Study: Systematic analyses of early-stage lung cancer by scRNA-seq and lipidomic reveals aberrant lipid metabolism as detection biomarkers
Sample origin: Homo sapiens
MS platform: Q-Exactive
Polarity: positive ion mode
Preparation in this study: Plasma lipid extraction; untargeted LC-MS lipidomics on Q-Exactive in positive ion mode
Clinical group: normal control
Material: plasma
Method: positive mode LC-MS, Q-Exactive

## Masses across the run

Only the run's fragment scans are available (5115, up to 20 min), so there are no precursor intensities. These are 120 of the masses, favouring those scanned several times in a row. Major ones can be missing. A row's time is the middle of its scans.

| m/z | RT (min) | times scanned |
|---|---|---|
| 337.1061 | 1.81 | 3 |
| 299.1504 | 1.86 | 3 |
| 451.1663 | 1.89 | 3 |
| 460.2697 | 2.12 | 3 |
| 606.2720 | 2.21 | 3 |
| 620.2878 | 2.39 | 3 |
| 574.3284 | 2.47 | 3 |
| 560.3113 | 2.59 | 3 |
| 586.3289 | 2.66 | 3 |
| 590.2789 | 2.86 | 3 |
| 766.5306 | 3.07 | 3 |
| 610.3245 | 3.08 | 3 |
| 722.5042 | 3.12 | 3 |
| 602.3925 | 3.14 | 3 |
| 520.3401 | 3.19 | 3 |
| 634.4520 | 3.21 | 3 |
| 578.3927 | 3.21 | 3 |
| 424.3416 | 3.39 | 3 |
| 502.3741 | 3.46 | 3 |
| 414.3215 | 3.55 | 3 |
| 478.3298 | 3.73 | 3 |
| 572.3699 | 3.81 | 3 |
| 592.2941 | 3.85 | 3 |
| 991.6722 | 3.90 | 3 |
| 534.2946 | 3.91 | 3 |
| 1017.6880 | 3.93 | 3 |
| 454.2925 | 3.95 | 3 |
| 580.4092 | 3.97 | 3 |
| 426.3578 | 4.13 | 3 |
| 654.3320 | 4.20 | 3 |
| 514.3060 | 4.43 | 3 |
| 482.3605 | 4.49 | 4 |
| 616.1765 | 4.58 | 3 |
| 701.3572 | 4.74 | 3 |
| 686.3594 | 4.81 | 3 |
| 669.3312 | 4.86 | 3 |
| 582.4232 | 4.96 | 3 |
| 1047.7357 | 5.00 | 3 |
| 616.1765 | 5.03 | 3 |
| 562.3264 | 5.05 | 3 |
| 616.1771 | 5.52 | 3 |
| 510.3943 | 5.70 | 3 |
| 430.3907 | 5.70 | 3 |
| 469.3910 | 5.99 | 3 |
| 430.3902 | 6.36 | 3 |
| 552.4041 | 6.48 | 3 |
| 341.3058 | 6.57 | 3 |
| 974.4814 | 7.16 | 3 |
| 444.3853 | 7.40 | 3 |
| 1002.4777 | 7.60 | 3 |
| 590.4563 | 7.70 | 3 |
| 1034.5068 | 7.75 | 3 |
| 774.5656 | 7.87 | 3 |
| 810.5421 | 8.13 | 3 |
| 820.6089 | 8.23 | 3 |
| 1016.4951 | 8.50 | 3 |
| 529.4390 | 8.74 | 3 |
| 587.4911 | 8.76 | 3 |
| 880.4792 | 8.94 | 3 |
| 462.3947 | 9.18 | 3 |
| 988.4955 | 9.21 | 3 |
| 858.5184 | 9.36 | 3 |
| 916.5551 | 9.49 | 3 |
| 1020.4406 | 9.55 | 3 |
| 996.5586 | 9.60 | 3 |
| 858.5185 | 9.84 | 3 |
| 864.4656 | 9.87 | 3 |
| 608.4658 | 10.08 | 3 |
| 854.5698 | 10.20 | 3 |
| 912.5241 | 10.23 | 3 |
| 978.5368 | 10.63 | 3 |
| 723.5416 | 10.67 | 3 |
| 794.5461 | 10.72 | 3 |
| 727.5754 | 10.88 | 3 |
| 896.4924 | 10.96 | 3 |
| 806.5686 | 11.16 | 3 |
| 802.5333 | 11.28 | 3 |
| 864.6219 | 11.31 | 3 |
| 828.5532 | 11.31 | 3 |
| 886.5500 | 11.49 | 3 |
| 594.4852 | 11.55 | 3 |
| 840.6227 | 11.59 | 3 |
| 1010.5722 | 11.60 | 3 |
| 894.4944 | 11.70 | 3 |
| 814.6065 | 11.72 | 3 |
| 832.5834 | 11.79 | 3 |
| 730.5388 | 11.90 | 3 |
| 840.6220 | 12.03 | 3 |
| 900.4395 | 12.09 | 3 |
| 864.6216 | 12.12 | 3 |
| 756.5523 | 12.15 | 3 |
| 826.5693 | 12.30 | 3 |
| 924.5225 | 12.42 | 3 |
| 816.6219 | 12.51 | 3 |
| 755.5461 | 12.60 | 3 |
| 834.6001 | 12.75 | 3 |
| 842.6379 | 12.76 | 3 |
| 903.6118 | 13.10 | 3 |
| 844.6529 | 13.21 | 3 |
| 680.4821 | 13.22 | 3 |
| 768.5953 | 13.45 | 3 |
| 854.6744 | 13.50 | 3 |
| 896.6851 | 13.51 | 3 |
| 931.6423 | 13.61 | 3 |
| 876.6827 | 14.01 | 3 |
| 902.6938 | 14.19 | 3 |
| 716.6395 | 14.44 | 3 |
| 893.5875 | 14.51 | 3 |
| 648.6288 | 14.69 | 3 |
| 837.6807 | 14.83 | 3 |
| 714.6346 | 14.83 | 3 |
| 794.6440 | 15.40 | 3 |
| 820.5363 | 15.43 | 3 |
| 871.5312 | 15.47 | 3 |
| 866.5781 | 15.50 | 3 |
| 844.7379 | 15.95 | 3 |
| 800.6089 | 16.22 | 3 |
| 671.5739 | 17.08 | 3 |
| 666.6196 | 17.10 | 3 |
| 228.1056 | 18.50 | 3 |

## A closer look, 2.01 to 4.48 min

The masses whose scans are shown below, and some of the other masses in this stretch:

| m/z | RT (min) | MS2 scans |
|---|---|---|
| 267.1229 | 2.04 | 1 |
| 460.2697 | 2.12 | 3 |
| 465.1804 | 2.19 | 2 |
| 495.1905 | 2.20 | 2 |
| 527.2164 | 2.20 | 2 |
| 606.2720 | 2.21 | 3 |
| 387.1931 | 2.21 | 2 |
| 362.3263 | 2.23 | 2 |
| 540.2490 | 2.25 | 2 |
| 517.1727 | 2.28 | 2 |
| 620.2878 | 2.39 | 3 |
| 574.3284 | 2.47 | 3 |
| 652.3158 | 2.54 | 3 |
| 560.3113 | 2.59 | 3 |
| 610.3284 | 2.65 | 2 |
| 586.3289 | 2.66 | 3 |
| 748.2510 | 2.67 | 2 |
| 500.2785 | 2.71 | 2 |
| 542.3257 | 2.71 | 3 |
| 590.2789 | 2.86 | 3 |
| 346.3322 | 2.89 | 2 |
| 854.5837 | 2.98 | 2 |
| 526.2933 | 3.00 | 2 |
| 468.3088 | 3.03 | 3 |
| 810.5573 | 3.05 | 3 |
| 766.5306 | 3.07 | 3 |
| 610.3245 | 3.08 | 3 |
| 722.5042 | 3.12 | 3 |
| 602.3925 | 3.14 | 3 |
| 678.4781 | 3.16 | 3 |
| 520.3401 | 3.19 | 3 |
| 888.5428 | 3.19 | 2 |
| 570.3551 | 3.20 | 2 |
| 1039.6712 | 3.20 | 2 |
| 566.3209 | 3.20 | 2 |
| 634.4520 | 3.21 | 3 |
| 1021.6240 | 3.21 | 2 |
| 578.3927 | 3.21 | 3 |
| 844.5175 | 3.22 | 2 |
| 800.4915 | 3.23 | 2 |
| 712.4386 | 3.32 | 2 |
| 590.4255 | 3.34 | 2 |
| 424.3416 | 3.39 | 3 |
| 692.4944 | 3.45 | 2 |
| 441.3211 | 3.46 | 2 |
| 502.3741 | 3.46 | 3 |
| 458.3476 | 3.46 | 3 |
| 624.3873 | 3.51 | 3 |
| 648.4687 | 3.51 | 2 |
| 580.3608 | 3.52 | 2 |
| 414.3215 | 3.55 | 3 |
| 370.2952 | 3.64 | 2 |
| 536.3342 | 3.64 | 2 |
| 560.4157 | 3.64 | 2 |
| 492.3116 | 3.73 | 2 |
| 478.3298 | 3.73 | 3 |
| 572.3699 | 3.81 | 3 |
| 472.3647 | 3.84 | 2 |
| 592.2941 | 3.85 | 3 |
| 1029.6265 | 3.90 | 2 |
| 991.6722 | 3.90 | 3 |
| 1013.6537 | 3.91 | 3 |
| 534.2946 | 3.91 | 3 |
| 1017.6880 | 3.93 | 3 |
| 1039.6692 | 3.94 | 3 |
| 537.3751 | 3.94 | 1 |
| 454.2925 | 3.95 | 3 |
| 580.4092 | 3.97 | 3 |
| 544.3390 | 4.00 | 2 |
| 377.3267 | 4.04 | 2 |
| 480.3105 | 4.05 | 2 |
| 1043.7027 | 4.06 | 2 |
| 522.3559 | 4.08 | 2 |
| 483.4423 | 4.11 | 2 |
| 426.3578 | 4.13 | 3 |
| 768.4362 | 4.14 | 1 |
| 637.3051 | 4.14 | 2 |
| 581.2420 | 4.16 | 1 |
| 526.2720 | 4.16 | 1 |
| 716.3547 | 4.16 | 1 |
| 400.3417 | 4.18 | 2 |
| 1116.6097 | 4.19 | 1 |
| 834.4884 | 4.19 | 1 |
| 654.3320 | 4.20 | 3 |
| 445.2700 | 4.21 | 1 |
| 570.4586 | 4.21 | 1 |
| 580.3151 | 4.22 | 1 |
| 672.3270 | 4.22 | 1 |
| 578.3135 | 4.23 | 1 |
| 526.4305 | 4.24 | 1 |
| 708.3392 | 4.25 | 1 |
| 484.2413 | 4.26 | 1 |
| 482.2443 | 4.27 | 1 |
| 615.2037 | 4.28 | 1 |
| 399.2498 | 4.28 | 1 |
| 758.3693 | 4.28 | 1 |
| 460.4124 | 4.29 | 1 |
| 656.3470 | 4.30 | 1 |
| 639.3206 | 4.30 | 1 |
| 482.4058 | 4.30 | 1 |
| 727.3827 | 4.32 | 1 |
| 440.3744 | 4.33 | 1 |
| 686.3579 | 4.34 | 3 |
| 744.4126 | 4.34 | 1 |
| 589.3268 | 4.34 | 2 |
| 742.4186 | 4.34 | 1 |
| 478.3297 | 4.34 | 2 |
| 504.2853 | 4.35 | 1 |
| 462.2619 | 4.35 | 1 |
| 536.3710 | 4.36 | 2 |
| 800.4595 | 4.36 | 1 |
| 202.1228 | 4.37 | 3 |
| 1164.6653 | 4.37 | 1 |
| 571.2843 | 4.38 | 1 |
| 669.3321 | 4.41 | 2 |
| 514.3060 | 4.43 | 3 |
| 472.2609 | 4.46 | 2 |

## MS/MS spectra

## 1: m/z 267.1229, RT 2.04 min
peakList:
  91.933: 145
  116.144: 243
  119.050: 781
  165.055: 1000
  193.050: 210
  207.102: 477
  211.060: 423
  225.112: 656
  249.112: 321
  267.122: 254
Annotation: Composition C14H19O5+; not identified further. (p = 0.97).
Peaks:
  267.122 C14H19O5+ (precursor)
  249.112 C14H17O4+ (H2O lost)
  225.112 C12H17O4+ (C2H2O lost)
  211.060 C10H11O5+ (C4H8 lost)
  207.102 C12H15O3+ (C2H4O2 lost)
  193.050 C10H9O4+ (C4H10O lost)
  165.055 C9H9O3+
  119.050 C8H7O+

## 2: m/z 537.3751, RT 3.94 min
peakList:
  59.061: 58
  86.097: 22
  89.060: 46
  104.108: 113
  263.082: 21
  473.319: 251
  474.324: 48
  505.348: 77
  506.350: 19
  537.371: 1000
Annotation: Low-mass fragments fit 104.108 C5H14NO+, 89.060 C4H9O2+, 86.097 C5H12N+, 59.061 C2H7N2+. Formula: undetermined. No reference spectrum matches.

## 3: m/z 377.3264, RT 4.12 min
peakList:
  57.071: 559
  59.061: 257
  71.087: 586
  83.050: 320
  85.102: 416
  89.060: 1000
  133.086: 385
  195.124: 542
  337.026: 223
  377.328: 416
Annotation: Ion C21H45O5+, likely [M+H]+ of C21H44O5; structure open. (p = 0.71).
Peaks:
  377.328 C21H45O5+ (precursor)
  195.124 C8H19O5+
  85.102 C6H13+
  83.050 C5H7O+
  71.087 C5H11+
  57.071 C4H9+
Structure candidates for C21H44O5 [M+H]+, most likely first:
  2-[2-[2-(2-tridecoxyethoxy)ethoxy]ethoxy]ethanol, CCCCCCCCCCCCCOCCOCCOCCOCCO: 0.44
  not listed: 0.56

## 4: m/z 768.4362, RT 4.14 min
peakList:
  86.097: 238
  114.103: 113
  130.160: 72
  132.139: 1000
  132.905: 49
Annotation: Low-mass fragments fit 132.139 C7H18NO+, 130.160 C8H20N+, 86.097 C5H12N+. Formula: undetermined. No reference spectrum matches.

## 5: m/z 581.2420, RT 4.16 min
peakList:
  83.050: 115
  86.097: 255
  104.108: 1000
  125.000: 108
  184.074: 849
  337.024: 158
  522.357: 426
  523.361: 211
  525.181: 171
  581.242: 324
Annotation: Losses from the precursor: C4H8 to 525.181. Low-mass fragments fit 104.108 C5H14NO+, 86.097 C5H12N+. Formula: undetermined. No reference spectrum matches.

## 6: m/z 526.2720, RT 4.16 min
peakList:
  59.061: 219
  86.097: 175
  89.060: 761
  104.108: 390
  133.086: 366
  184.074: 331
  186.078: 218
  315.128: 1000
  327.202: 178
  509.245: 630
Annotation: Low-mass fragments fit 104.108 C5H14NO+, 89.060 C4H9O2+, 86.097 C5H12N+, 59.061 C2H7N2+. Candidate ion formulas, none certain: C20H40N5O11+, score 0.25. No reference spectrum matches.

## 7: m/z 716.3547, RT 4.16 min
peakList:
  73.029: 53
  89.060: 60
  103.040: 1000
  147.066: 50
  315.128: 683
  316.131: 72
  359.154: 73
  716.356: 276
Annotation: Low-mass fragments fit 103.040 C4H7O3+, 89.060 C4H9O2+, 73.029 C3H5O2+. Formula: undetermined. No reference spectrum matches.

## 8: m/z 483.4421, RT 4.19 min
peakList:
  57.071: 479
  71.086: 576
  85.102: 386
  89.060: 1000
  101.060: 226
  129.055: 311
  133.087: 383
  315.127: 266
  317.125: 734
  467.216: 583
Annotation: Best ion formula, uncertain: C30H59O4+. (p = 0.57). Likely class: Fatty Acyls.
Peaks:
  129.055 C6H9O3+
  101.060 C5H9O2+
  85.102 C6H13+
  71.086 C5H11+
  57.071 C4H9+
Structure candidates for C30H58O4 [M+H]+, most likely first:
  didodecyl hexanedioate, CCCCCCCCCCCCOC(=O)CCCCC(=O)OCCCCCCCCCCCC: 0.05
  bis(10-methylundecyl) hexanedioate, CC(C)CCCCCCCCCOC(=O)CCCCC(=O)OCCCCCCCCCC(C)C: 0.05
  not listed: 0.90

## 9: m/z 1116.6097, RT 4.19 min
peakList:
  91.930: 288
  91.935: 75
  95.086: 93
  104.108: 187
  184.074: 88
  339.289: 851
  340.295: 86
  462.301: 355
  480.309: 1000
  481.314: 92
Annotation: Low-mass fragments fit 104.108 C5H14NO+, 95.086 C7H11+. Formula: undetermined. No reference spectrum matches.

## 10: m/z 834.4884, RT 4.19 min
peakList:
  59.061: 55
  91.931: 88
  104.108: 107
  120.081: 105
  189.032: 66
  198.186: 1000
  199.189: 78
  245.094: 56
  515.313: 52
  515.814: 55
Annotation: Low-mass fragments fit 120.081 C8H10N+, 104.108 C5H14NO+, 59.061 C2H7N2+. Formula: undetermined. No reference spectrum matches.

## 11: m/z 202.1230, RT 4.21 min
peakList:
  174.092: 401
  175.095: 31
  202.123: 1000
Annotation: [M+H]+ of C13H15NO; best candidate, uncertain: 6-ethoxy-2,4-dimethylquinoline, CCOc1ccc2nc(C)cc(C)c2c1. (p = 0.67). Likely class: Quinolines and derivatives.
Peaks:
  202.123 C13H16NO+ (precursor)
  174.092 C11H12NO+ (C2H4 lost)
Structure candidates for C13H15NO [M+H]+, most likely first:
  6-ethoxy-2,4-dimethylquinoline, CCOc1ccc2nc(C)cc(C)c2c1: 0.67
  not listed: 0.33

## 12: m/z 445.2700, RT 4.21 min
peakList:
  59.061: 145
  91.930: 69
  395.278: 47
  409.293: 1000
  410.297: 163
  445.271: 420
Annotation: Losses from the precursor: HCl to 409.293. Low-mass fragments fit 59.061 C2H7N2+. Formula: undetermined. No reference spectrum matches.

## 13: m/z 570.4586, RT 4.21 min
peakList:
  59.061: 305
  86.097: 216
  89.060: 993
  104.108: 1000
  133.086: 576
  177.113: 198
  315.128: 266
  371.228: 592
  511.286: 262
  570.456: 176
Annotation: Best ion formula, uncertain: C29H64NO9+. (p = 0.61).
Peaks:
  570.456 C29H64NO9+ (precursor)
  371.228 C16H35O9+
  177.113 C8H17O4+
  133.086 C6H13O3+
  89.060 C4H9O2+

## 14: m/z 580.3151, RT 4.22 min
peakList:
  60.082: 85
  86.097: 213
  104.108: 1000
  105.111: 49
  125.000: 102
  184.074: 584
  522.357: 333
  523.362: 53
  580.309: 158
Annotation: Low-mass fragments fit 104.108 C5H14NO+, 86.097 C5H12N+, 60.082 C3H10N+. Formula: undetermined. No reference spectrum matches.

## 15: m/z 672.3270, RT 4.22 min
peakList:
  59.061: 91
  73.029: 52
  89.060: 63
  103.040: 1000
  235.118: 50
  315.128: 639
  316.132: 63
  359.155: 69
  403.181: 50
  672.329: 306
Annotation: Low-mass fragments fit 103.040 C4H7O3+, 89.060 C4H9O2+, 73.029 C3H5O2+, 59.061 C2H7N2+. Formula: undetermined. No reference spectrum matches.

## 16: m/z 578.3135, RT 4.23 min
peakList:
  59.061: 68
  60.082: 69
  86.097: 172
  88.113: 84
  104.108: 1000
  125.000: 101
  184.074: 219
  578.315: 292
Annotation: Low-mass fragments fit 104.108 C5H14NO+, 88.113 C5H14N+, 86.097 C5H12N+, 60.082 C3H10N+, 59.061 C2H7N2+. Formula: undetermined. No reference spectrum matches.

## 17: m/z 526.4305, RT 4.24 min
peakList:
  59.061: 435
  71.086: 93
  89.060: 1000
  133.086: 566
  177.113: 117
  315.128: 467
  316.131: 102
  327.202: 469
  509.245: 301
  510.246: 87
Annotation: Best ion formula, uncertain: C27H60NO8+. A better scan would help confirm this. (p = 0.62).
Peaks:
  327.202 C14H31O8+
  71.086 C5H11+
Structure candidates for C27H56O8 [M+NH4]+, most likely first:
  CCCCCCCCCCCCCOCCOCCOCCOCCOCCOCCOCCO: 0.21
  not listed: 0.79

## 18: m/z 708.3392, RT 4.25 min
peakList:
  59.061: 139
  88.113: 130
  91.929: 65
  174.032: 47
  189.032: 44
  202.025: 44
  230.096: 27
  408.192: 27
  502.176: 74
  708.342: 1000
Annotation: Best ion formula, uncertain: C34H57NNaO9P2+. Another ion of the same compound would help confirm this. (p = 0.68).
Peaks:
  708.342 C34H57NNaO9P2+ (precursor)
  202.025 C5H10NNaO4P+
  88.113 C5H14N+

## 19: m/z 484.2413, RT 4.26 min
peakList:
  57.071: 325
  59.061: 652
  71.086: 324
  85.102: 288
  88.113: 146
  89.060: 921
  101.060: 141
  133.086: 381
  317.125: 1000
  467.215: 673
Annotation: Best ion formula, uncertain: C21H34N5O8+. This spectrum alone may not be enough to confirm it. (p = 0.51).
Peaks:
  467.215 C21H31N4O8+ (NH3 lost)
  317.125 C14H21O8+
  133.086 C6H13O3+
  101.060 C5H9O2+
  89.060 C4H9O2+
  88.113 C5H14N+
  85.102 C6H13+
  71.086 C5H11+
  59.061 C2H7N2+
  57.071 C4H9+

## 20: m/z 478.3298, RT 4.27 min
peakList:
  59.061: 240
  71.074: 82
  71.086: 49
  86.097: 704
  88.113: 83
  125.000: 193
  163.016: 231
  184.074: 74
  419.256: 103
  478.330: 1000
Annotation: Likely the lipid LPC 16:0 (C24H50NO7P, [M+H-H2O]+). (p = 0.80).
Peaks:
  478.330 C24H49NO6P+ (precursor)
  419.256 C21H40O6P+ (C3H9N lost)
  163.016 C5H8O4P+
  125.000 C2H6O4P+
  88.113 C5H14N+
  86.097 C5H12N+
  71.086 C5H11+

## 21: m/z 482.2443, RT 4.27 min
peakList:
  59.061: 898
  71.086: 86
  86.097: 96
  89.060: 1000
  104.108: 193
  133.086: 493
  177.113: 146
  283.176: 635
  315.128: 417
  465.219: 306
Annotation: Best ion formula, uncertain: C23H42Cl2NO5+. (p = 0.69).
Peaks:
  465.219 C23H39Cl2O5+ (NH3 lost)
  71.086 C5H11+
Structure candidates for C23H38Cl2O5 [M+NH4]+, most likely first:
  CCCCCCCCCc1cc(Cl)c(OCCOCCOCCOCCO)c(Cl)c1 (in silico): 0.16
  not listed: 0.84

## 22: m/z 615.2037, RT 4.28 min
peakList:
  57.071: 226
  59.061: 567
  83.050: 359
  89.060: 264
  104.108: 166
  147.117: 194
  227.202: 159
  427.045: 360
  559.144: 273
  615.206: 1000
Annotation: Losses from the precursor: C4H8 to 559.144. Low-mass fragments fit 147.117 C11H15+, 104.108 C5H14NO+, 89.060 C4H9O2+, 59.061 C2H7N2+, 57.071 C4H9+. Formula: undetermined. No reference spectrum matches.

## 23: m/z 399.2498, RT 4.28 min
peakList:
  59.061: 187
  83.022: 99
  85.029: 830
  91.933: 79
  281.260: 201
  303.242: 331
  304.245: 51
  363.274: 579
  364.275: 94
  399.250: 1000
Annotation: Losses from the precursor: HCl to 363.274. Low-mass fragments fit 85.029 C4H5O2+, 59.061 C2H7N2+. Formula: undetermined. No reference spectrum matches.

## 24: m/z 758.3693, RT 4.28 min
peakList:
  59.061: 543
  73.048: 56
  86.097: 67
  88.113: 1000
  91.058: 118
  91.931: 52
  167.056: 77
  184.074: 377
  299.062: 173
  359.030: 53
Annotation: Low-mass fragments fit 88.113 C5H14N+, 86.097 C5H12N+, 59.061 C2H7N2+. Formula: undetermined. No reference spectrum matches.

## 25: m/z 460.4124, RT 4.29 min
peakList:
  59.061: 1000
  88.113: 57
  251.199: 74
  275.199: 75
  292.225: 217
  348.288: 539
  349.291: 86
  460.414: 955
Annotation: Low-mass fragments fit 88.113 C5H14N+, 59.061 C2H7N2+. Formula: undetermined. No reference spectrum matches.

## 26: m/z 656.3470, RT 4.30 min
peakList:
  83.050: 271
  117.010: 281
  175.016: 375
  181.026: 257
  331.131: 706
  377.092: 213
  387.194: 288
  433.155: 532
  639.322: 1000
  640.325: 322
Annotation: Losses from the precursor: NH3 to 639.322. Formula: undetermined. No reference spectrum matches.

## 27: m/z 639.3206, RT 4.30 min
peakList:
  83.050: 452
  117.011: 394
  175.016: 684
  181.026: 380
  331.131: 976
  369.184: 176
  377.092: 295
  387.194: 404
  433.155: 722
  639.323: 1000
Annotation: Formula: undetermined. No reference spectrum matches.

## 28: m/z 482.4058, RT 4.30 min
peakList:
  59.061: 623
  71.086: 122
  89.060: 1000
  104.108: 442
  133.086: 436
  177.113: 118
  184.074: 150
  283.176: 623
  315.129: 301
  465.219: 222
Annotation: Best ion formula, uncertain: C25H56NO7+. (p = 0.76).
Peaks:
  283.176 C12H27O7+
  71.086 C5H11+

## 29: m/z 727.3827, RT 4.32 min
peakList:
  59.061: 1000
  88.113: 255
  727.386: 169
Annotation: Best ion formula, uncertain: C36H61N2O9P2+. Another ion of the same compound would help confirm this. (p = 0.71).
Peaks:
  727.386 C36H61N2O9P2+ (precursor)
  88.113 C5H14N+
  59.061 C2H7N2+

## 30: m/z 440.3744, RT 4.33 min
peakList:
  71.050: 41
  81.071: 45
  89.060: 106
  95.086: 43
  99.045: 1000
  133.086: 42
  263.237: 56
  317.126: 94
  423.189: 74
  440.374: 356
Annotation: Best ion formula, uncertain: C26H50NO4+. (p = 0.80).
Peaks:
  440.374 C26H50NO4+ (precursor)
  263.237 C18H31O+
  99.045 C5H7O2+
  95.086 C7H11+
  81.071 C6H9+
  71.050 C4H7O+

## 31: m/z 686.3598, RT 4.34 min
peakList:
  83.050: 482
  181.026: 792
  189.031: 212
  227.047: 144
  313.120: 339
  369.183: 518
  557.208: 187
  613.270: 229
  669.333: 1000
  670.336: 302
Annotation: Ion C34H58NO9P2+, likely [M+NH4]+ of C34H54O9P2; structure open. (p = 0.80).
Peaks:
  669.333 C34H55O9P2+ (NH3 lost)
  613.270 C30H47O9P2+ (C4H11N lost)
  557.208 C26H39O9P2+
  369.183 C19H30O5P+
  313.120 C15H22O5P+
  227.047 C10H12O4P+
  189.031 C7H10O4P+
  181.026 C5H10O5P+
  83.050 C5H7O+

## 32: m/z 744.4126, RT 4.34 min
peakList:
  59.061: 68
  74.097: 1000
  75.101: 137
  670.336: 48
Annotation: Low-mass fragments fit 74.097 C4H12N+, 59.061 C2H7N2+. Formula: undetermined. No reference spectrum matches.

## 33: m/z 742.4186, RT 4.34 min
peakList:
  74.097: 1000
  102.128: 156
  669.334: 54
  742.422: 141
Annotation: Low-mass fragments fit 102.128 C6H16N+, 74.097 C4H12N+. Formula: undetermined. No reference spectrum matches.

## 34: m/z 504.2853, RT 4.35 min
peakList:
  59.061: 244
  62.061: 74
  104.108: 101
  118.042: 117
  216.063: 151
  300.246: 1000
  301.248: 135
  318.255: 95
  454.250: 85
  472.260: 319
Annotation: Losses from the precursor: CH4O to 472.260. Low-mass fragments fit 104.108 C5H14NO+, 62.061 C2H8NO+, 59.061 C2H7N2+. Formula: undetermined. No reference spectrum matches.

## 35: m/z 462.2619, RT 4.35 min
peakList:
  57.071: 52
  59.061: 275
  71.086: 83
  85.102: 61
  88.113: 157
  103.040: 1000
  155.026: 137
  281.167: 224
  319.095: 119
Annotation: Best ion formula, uncertain: C23H41ClNO6+. (p = 0.61).
Peaks:
  319.095 C14H20ClO6+
  281.167 C17H26ClO+
  155.026 C8H8ClO+
  103.040 C4H7O3+
  85.102 C6H13+
  71.086 C5H11+
  57.071 C4H9+
Structure candidates for C23H37ClO6 [M+NH4]+, most likely first:
  CCCCCCCCCc1ccc(OCCOCCOCCOCC(=O)O)c(Cl)c1 (in silico): 0.12
  not listed: 0.88

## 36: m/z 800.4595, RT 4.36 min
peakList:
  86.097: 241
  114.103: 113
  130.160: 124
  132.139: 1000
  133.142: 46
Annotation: Low-mass fragments fit 132.139 C7H18NO+, 130.160 C8H20N+, 86.097 C5H12N+. Formula: undetermined. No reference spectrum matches.

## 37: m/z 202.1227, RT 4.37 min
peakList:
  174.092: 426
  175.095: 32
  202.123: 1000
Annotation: [M+H]+ of C13H15NO; best candidate, uncertain: 6-ethoxy-2,4-dimethylquinoline, CCOc1ccc2nc(C)cc(C)c2c1. (p = 0.67). Likely class: Quinolines and derivatives.
Peaks:
  202.123 C13H16NO+ (precursor)
  174.092 C11H12NO+ (C2H4 lost)
Structure candidates for C13H15NO [M+H]+, most likely first:
  6-ethoxy-2,4-dimethylquinoline, CCOc1ccc2nc(C)cc(C)c2c1: 0.67
  not listed: 0.33

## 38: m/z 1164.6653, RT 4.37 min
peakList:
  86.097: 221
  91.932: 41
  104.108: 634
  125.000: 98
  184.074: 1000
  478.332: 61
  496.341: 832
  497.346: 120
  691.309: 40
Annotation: Low-mass fragments fit 104.108 C5H14NO+, 86.097 C5H12N+. Formula: undetermined. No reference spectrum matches.

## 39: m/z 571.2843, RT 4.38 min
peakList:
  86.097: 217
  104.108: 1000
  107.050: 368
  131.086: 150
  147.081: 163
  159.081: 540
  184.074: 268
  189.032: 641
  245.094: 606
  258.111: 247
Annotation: Low-mass fragments fit 131.086 C10H11+, 104.108 C5H14NO+, 86.097 C5H12N+. Formula: undetermined. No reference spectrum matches.

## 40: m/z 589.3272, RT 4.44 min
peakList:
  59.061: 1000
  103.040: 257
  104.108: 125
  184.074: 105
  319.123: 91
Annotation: Low-mass fragments fit 104.108 C5H14NO+, 103.040 C4H7O3+, 59.061 C2H7N2+. Formula: undetermined. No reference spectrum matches.

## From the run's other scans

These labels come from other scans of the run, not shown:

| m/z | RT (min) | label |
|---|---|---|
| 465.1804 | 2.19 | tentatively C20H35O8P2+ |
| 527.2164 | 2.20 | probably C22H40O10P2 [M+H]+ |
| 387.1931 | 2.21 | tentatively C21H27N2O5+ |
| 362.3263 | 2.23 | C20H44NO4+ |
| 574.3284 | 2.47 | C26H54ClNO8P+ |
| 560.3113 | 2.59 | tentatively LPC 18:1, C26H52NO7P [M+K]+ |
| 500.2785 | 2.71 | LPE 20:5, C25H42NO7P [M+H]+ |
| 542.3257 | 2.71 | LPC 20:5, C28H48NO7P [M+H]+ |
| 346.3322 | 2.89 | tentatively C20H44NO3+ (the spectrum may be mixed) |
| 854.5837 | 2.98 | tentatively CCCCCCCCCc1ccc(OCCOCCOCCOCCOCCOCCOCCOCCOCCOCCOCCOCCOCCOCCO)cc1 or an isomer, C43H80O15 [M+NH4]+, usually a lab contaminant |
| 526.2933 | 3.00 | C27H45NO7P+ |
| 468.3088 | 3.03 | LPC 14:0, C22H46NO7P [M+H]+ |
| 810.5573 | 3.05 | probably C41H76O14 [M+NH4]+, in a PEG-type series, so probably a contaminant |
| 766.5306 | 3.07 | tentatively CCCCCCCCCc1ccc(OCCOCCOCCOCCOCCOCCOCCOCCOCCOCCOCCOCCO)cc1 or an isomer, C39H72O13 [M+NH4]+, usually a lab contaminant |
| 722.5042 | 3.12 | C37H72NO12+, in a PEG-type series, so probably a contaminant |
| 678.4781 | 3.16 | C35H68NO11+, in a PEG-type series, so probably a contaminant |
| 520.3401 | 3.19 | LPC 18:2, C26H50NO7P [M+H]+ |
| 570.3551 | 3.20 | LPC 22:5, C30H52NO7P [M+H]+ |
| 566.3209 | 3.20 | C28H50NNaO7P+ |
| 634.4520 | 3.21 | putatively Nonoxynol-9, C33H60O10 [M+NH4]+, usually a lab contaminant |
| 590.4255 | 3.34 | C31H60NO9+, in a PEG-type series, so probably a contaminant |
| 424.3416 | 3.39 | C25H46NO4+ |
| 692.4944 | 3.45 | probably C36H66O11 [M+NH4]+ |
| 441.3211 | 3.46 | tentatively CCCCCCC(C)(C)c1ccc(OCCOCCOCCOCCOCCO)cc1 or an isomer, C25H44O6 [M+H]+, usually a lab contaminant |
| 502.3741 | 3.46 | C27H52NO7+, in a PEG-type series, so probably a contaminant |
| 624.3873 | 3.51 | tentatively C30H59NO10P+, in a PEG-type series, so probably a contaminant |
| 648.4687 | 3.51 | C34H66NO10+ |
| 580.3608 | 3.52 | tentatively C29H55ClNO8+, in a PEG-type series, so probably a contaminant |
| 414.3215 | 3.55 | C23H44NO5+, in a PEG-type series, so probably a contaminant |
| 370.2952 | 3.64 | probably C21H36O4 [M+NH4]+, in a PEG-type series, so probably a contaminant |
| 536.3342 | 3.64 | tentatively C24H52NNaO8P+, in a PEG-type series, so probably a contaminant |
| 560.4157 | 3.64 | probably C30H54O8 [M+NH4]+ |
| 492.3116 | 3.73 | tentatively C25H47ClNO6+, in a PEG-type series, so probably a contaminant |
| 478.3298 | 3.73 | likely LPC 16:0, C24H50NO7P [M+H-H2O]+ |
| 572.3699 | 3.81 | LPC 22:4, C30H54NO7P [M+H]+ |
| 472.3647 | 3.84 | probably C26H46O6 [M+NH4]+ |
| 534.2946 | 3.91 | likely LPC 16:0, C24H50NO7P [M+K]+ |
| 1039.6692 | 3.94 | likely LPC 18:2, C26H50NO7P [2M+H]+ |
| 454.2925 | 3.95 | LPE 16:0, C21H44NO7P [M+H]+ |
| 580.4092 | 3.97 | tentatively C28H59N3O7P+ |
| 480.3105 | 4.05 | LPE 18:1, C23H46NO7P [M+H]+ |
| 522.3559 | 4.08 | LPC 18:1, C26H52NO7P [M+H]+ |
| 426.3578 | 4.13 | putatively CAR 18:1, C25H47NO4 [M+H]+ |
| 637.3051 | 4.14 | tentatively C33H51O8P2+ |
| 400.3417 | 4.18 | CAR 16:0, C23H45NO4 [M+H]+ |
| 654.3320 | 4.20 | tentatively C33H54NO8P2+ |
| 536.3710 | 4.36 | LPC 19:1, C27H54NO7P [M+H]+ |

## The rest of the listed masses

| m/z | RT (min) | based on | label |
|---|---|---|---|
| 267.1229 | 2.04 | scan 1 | C14H19O5+ |
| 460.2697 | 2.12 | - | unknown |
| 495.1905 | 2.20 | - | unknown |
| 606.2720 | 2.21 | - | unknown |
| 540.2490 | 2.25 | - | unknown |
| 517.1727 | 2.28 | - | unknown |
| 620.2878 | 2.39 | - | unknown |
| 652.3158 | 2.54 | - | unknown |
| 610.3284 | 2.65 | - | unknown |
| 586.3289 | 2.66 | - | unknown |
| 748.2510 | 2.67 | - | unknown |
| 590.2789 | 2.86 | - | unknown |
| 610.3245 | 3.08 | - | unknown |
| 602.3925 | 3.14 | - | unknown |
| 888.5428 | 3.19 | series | probably an ethoxylated polymer, in a series 44.026 Da apart in neutral mass |
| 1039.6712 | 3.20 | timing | probably [2M+H]+ of the molecule that gives 520.3401 (LPC 18:2) |
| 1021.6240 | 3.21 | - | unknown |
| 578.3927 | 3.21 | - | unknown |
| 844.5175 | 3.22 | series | probably an ethoxylated polymer, in a series 44.026 Da apart in neutral mass |
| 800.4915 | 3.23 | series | probably an ethoxylated polymer, in a series 44.026 Da apart in neutral mass |
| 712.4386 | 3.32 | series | probably an ethoxylated polymer, in a series 44.026 Da apart in neutral mass |
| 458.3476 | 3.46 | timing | probably [M+NH4]+ of the molecule that gives 441.3211 (tentatively CCCCCCC(C)(C)c1ccc(OCCOCCOCCOCCOCCO)cc1 or an isomer), usually a lab contaminant |
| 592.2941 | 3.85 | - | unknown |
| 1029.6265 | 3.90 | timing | probably [2M+K]+ of the molecule that gives 534.2946 (likely LPC 16:0) |
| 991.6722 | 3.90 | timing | probably [2M+H]+ of the molecule that gives 534.2946 (likely LPC 16:0) |
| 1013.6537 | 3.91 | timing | probably [2M+Na]+ of the molecule that gives 534.2946 (likely LPC 16:0) |
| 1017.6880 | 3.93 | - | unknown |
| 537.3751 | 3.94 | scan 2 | unknown |
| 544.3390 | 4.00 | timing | probably [M+Na]+ of the molecule that gives 522.3559 (LPC 18:1) |
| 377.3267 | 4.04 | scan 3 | probably C21H44O5 [M+H]+ |
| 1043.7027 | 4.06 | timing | probably [2M+H]+ of the molecule that gives 522.3559 (LPC 18:1) |
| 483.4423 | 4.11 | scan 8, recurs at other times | tentatively C30H59O4+ (perhaps background, or a peak's tail) |
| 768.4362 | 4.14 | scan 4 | unknown |
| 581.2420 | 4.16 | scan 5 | unknown |
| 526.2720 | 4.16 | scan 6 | unknown |
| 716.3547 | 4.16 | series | probably an ethoxylated polymer, in a series 44.026 Da apart in neutral mass |
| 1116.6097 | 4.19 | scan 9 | unknown |
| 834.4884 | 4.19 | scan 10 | unknown |
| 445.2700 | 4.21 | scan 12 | unknown |
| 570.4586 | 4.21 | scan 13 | tentatively C29H64NO9+ |
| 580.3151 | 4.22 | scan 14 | unknown |
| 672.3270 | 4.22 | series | probably an ethoxylated polymer, in a series 44.026 Da apart in neutral mass |
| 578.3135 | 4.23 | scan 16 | unknown |
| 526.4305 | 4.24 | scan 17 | tentatively C27H60NO8+ |
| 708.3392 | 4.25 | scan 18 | tentatively C34H57NNaO9P2+ |
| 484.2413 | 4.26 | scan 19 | tentatively C21H34N5O8+ |
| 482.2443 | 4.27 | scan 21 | tentatively C23H42Cl2NO5+ |
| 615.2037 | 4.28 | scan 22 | unknown |
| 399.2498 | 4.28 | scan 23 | unknown |
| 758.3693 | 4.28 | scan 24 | unknown |
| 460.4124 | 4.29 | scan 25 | unknown |
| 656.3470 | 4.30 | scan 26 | unknown |
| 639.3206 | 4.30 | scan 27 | unknown |
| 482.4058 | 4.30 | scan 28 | tentatively C25H56NO7+ |
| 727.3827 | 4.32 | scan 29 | tentatively C36H61N2O9P2+ |
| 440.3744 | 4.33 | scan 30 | tentatively C26H50NO4+ |
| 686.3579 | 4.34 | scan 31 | probably C34H54O9P2 [M+NH4]+ |
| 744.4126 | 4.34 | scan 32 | unknown |
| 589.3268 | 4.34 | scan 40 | unknown |
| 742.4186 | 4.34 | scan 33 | unknown |
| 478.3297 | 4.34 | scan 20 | likely LPC 16:0, C24H50NO7P [M+H-H2O]+ |
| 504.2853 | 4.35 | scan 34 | unknown |
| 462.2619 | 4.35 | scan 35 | tentatively C23H41ClNO6+ |
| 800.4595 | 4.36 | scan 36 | unknown |
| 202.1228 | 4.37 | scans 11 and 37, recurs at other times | tentatively 6-ethoxy-2,4-dimethylquinoline, C13H15NO [M+H]+ (perhaps background, or a peak's tail) |
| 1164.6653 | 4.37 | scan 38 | unknown |
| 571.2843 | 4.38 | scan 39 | unknown |
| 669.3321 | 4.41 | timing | probably [M+H]+ of the molecule that gives 686.3579 (C34H54O9P2) |
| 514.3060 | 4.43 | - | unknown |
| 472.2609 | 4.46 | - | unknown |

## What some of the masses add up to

- At 3.19 min, 2 masses probably come from one molecule, LPC 18:2 (C26H50NO7P): 520.3401 [M+H]+ and 1039.6712 [2M+H]+.
- At 3.46 min, 2 masses probably come from one molecule, tentatively CCCCCCC(C)(C)c1ccc(OCCOCCOCCOCCOCCO)cc1 or an isomer (C25H44O6), usually a lab contaminant: 441.3211 [M+H]+ and 458.3476 [M+NH4]+.
- At 3.91 min, 4 masses probably come from one molecule, likely LPC 16:0 (C24H50NO7P): 534.2946 [M+K]+, 991.6722 [2M+H]+, 1013.6537 [2M+Na]+ and 1029.6265 [2M+K]+.
- At 4.08 min, 3 masses probably come from one molecule, LPC 18:1 (C26H52NO7P): 522.3559 [M+H]+, 544.3390 [M+Na]+ and 1043.7027 [2M+H]+.
- At 4.34 min, 2 masses probably come from one molecule, C34H54O9P2: 686.3579 [M+NH4]+ and 669.3321 [M+H]+.